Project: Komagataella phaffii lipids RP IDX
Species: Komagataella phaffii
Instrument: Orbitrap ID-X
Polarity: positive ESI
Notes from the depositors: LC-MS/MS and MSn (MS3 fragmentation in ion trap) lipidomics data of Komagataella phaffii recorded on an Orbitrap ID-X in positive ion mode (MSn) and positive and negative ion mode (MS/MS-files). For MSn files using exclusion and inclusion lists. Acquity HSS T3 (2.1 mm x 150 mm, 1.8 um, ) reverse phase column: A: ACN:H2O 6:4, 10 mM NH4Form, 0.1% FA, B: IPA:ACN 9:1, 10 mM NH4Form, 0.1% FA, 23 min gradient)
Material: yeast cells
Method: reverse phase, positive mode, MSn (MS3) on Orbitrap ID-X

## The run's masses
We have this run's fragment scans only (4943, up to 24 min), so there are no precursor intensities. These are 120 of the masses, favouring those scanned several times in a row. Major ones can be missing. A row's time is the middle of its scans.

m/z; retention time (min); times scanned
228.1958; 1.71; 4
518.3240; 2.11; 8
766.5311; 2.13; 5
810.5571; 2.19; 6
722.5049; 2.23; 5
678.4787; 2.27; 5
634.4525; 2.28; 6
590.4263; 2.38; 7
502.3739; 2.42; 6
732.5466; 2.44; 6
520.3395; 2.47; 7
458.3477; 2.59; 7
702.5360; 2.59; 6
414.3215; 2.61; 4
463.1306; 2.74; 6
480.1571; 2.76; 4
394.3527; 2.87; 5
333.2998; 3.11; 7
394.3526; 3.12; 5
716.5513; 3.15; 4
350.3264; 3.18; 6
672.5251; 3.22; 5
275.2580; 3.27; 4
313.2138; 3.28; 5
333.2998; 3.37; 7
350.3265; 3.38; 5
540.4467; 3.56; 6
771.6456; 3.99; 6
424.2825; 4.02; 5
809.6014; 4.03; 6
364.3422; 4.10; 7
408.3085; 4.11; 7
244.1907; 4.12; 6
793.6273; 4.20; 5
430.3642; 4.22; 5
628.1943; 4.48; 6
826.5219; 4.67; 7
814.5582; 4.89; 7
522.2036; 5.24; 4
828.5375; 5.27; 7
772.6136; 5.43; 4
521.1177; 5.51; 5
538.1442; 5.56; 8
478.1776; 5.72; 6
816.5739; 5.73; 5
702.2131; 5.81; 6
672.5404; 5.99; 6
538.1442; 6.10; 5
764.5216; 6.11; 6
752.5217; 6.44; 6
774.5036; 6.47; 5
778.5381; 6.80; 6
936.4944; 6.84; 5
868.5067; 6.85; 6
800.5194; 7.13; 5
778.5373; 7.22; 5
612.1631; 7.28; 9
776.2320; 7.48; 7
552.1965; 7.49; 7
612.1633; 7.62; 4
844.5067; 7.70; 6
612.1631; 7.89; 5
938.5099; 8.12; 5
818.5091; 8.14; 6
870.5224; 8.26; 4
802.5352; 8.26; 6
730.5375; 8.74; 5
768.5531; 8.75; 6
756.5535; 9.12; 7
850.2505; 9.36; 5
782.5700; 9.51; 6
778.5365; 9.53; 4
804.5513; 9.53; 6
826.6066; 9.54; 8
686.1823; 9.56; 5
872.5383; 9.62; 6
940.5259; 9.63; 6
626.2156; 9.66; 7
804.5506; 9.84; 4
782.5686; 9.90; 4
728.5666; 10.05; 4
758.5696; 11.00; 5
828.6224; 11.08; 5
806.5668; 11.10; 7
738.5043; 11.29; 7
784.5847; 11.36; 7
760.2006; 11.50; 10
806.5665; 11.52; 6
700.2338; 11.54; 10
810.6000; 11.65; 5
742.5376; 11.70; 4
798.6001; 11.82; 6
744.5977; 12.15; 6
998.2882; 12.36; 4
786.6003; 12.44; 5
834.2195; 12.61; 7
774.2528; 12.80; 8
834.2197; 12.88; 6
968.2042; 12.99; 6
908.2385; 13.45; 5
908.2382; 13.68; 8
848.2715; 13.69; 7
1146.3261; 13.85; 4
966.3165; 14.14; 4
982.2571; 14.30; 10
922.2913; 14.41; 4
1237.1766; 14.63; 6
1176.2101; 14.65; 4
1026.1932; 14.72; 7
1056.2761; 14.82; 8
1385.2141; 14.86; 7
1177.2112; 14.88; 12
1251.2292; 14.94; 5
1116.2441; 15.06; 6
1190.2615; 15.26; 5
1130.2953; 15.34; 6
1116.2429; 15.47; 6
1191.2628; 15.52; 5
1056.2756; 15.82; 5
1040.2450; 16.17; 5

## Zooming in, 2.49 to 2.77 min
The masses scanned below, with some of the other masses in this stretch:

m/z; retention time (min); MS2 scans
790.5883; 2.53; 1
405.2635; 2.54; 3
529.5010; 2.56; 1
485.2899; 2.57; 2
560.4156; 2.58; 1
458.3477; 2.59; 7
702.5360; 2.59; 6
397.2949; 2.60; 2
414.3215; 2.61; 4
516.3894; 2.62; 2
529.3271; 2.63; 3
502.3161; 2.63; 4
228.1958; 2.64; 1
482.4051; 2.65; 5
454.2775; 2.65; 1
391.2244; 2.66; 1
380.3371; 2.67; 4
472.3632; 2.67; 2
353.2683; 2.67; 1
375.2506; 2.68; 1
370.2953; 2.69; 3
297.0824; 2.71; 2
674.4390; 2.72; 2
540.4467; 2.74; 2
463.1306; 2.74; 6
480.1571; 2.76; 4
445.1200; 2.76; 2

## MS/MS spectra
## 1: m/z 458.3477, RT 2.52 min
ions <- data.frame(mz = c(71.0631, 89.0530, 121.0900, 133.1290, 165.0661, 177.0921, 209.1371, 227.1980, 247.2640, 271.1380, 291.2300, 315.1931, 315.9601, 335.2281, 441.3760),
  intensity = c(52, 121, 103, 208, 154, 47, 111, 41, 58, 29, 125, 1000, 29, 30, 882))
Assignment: The ion is C25H48NO6+. A better scan would help confirm this. Some main peaks are unassigned, so the spectrum may be mixed.

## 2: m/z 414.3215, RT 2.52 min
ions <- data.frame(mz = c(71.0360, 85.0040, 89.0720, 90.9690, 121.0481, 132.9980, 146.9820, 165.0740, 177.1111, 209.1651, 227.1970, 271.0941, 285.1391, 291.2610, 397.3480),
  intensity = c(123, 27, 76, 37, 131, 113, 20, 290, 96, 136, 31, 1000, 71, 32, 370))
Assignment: The ion is C23H44NO5+. A better scan would help confirm this. Some main peaks are unassigned, so the spectrum may be mixed.

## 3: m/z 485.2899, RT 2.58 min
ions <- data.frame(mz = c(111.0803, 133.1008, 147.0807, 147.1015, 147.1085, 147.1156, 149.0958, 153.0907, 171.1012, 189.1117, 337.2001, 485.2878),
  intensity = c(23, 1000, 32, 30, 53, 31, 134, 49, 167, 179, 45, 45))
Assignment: Likely CCCc1ccc(C2OC(C(O)CO)C3OC(c4ccc(CCC)cc4)OC(CCC)C3O2)cc1 (C29H40O6, [M+H]+). Class: Benzene and substituted derivatives.
Possible structures for C29H40O6 [M+H]+ (probability):
- CCCc1ccc(C2OC(C(O)CO)C3OC(c4ccc(CCC)cc4)OC(CCC)C3O2)cc1, p=71%
- none of these, p=29%
Peak assignments:
- 133.1008: C10H13+
- 149.0958: C10H13O+
- 153.0907: C9H13O2+
- 171.1012: C9H15O3+
- 189.1117: C9H17O4+
- 337.2001: C19H29O5+
- 485.2878: precursor

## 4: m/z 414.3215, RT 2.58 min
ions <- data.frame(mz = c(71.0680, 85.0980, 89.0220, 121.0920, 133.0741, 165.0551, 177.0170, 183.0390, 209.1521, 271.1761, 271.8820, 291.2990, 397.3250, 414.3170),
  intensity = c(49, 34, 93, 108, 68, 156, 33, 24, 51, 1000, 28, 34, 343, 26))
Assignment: The ion is C23H44NO5+. A better scan would help confirm this.

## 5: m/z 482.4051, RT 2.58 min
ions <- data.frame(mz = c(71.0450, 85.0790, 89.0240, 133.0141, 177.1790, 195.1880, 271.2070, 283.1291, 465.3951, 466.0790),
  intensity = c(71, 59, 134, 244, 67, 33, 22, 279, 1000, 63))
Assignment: The ion is C25H56NO7+. A better scan would help confirm this. Some main peaks are unassigned, so the spectrum may be mixed.

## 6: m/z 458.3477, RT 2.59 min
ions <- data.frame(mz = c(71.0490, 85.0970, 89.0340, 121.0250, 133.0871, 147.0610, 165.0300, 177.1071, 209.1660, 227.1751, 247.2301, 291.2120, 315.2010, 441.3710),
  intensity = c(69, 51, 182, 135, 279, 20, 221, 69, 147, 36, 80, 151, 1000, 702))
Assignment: The ion is C25H48NO6+. A better scan would help confirm this. Some main peaks are unassigned, so the spectrum may be mixed.

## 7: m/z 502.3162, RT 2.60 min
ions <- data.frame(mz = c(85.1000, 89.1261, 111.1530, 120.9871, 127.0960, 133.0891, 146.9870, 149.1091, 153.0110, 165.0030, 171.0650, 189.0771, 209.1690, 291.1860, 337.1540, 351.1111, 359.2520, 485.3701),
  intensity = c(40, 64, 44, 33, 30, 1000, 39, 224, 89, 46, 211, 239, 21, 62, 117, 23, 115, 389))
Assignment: Comes out with scan 3, and together they fit one molecule, C29H40O6, as [M+H]+ there and [M+NH4]+ here. So this ion is probably C29H44NO6+.
Peak assignments:
- 85.1000: C6H13+
- 171.0650: C8H11O4+
- 189.0771: C11H11NO2+•

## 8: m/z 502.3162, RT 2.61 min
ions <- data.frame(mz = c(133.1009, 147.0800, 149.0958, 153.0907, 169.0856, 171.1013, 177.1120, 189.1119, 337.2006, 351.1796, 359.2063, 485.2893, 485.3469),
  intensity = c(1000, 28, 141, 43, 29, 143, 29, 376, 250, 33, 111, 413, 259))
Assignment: Comes out with scan 3, and together they fit one molecule, C29H40O6, as [M+H]+ there and [M+NH4]+ here. Tentatively CCCc1ccc(C2OC(C(O)CO)C3OC(c4ccc(CCC)cc4)OC(CCC)C3O2)cc1 (C29H40O6, [M+NH4]+).
Possible structures for C29H40O6 [M+NH4]+ (probability):
- CCCc1ccc(C2OC(C(O)CO)C3OC(c4ccc(CCC)cc4)OC(CCC)C3O2)cc1, p=59%
- none of these, p=41%
Peak assignments:
- 133.1009: C10H13+
- 149.0958: C10H13O+
- 153.0907: C9H13O2+
- 171.1013: C9H15O3+
- 189.1119: C9H17O4+
- 337.2006: C19H29O5+
- 485.2893: C29H41O6+

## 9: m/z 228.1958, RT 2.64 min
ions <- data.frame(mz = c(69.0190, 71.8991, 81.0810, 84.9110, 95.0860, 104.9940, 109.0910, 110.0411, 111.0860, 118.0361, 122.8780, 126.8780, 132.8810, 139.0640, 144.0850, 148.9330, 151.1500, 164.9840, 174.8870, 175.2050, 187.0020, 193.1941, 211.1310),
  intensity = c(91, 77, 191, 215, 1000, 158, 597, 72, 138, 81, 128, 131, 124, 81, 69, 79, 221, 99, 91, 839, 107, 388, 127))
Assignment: Best ion formula, uncertain: C13H26NO2+.

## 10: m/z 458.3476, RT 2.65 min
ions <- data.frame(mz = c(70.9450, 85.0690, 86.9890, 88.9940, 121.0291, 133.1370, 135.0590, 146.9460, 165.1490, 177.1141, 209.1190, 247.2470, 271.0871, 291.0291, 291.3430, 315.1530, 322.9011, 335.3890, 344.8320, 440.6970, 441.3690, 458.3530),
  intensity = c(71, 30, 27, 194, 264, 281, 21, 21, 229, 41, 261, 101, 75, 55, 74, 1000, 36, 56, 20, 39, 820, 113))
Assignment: The ion is C25H48NO6+. A better scan would help confirm this. Some main peaks are unassigned, so the spectrum may be mixed.

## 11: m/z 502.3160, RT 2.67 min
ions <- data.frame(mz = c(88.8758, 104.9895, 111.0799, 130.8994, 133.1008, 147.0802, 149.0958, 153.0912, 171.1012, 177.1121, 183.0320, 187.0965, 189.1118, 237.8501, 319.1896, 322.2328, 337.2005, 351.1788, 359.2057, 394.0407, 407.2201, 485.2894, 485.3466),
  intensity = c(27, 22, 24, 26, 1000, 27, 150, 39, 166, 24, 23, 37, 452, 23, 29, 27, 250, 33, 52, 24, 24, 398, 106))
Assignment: Comes out with scan 3, and together they fit one molecule, C29H40O6, as [M+H]+ there and [M+NH4]+ here. Tentatively CCCc1ccc(C2OC(C(O)CO)C3OC(c4ccc(CCC)cc4)OC(CCC)C3O2)cc1 (C29H40O6, [M+NH4]+).
Possible structures for C29H40O6 [M+NH4]+ (probability):
- CCCc1ccc(C2OC(C(O)CO)C3OC(c4ccc(CCC)cc4)OC(CCC)C3O2)cc1, p=60%
- none of these, p=40%
Peak assignments:
- 133.1008: C10H13+
- 149.0958: C10H13O+
- 171.1012: C9H15O3+
- 189.1118: C9H17O4+
- 337.2005: C19H29O5+
- 485.2894: C29H41O6+

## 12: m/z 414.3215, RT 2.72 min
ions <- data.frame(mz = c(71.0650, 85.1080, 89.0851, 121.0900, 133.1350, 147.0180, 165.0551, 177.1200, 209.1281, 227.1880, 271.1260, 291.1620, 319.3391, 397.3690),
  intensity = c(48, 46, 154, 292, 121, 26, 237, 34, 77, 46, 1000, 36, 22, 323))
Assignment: The ion is C23H44NO5+. A better scan would help confirm this. Some main peaks are unassigned, so the spectrum may be mixed.

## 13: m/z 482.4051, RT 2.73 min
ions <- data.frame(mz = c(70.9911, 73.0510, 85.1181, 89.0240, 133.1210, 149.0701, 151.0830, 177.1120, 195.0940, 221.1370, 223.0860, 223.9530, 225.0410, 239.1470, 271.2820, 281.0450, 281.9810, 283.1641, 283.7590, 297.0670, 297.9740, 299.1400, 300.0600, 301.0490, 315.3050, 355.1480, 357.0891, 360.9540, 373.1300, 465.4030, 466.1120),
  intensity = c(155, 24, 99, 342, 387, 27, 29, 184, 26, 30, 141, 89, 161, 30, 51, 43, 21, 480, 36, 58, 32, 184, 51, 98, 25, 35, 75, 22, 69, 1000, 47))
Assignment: The ion is C25H56NO7+. A better scan would help confirm this.

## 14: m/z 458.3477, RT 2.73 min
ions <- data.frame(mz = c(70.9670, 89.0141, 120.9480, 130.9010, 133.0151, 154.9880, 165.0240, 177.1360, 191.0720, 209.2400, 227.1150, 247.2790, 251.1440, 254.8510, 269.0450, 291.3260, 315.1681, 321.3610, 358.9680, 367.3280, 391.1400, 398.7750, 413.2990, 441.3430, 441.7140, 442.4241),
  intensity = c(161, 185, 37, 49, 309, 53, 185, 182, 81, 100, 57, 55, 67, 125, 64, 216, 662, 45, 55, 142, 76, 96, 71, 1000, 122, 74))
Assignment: The ion is C25H48NO6+. A better scan would help confirm this.

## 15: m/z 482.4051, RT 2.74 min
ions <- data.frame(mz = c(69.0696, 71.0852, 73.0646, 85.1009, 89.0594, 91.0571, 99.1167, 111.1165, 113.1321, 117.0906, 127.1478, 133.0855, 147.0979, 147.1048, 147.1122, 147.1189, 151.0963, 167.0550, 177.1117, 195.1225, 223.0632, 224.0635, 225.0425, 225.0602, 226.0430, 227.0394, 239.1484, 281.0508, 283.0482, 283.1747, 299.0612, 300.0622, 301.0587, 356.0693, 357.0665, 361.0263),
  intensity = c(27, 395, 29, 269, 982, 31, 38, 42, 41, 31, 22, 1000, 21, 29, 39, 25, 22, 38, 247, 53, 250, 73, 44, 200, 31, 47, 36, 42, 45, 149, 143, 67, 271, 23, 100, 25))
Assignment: Ion C25H56NO7+, likely [M+NH4]+ of C25H52O7; structure open. Class: Organooxygen compounds. A better scan would help confirm this.
Possible structures for C25H52O7 [M+NH4]+ (probability):
- CCCCCCCCCCCCCOCCOCCOCCOCCOCCOCCO, p=27%
- CC(C)CCCCCCCCCCOCCOCCOCCOCCOCCOCCO, p=12%
- none of these, p=61%
Peak assignments:
- 71.0852: C5H11+
- 85.1009: C6H13+
- 111.1165: C8H15+
- 113.1321: C8H17+
- 195.1225: C8H19O5+
- 283.1747: C12H27O7+

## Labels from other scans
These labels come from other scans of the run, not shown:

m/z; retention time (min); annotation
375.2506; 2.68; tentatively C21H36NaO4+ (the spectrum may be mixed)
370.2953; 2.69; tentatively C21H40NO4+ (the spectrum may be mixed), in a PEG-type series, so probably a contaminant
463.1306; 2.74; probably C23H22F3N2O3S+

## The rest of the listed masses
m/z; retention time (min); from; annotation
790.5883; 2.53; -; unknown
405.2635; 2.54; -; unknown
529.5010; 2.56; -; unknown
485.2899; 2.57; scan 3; likely CCCc1ccc(C2OC(C(O)CO)C3OC(c4ccc(CCC)cc4)OC(CCC)C3O2)cc1, C29H40O6 [M+H]+
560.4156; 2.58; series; likely a PEG-type polymer or detergent, in a series 44.026 Da apart in neutral mass
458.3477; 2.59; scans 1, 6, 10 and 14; probably C25H48NO6+ (the spectrum may be mixed), in a PEG-type series, so probably a contaminant
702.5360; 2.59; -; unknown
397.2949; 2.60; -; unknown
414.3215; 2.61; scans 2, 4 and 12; probably C23H44NO5+ (the spectrum may be mixed), in a PEG-type series, so probably a contaminant
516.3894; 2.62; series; likely a PEG-type polymer or detergent, in a series 44.026 Da apart in neutral mass
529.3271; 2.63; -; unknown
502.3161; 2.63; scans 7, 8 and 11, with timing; probably [M+NH4]+ of the molecule that gives 485.2899 (C29H40O6)
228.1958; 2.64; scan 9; tentatively C13H26NO2+
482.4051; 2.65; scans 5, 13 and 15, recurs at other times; probably C25H52O7 [M+NH4]+ (perhaps background, or a peak's tail)
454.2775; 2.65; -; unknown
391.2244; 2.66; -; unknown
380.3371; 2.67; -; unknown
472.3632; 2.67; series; likely a PEG-type polymer or detergent, in a series 44.026 Da apart in neutral mass
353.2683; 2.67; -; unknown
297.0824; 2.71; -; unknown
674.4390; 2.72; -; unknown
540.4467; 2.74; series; likely a PEG-type polymer or detergent, in a series 44.026 Da apart in neutral mass
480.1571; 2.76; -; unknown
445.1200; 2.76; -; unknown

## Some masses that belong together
- At 2.57 min, 2 masses probably come from one molecule, likely CCCc1ccc(C2OC(C(O)CO)C3OC(c4ccc(CCC)cc4)OC(CCC)C3O2)cc1 (C29H40O6): 485.2899 [M+H]+ and 502.3161 [M+NH4]+.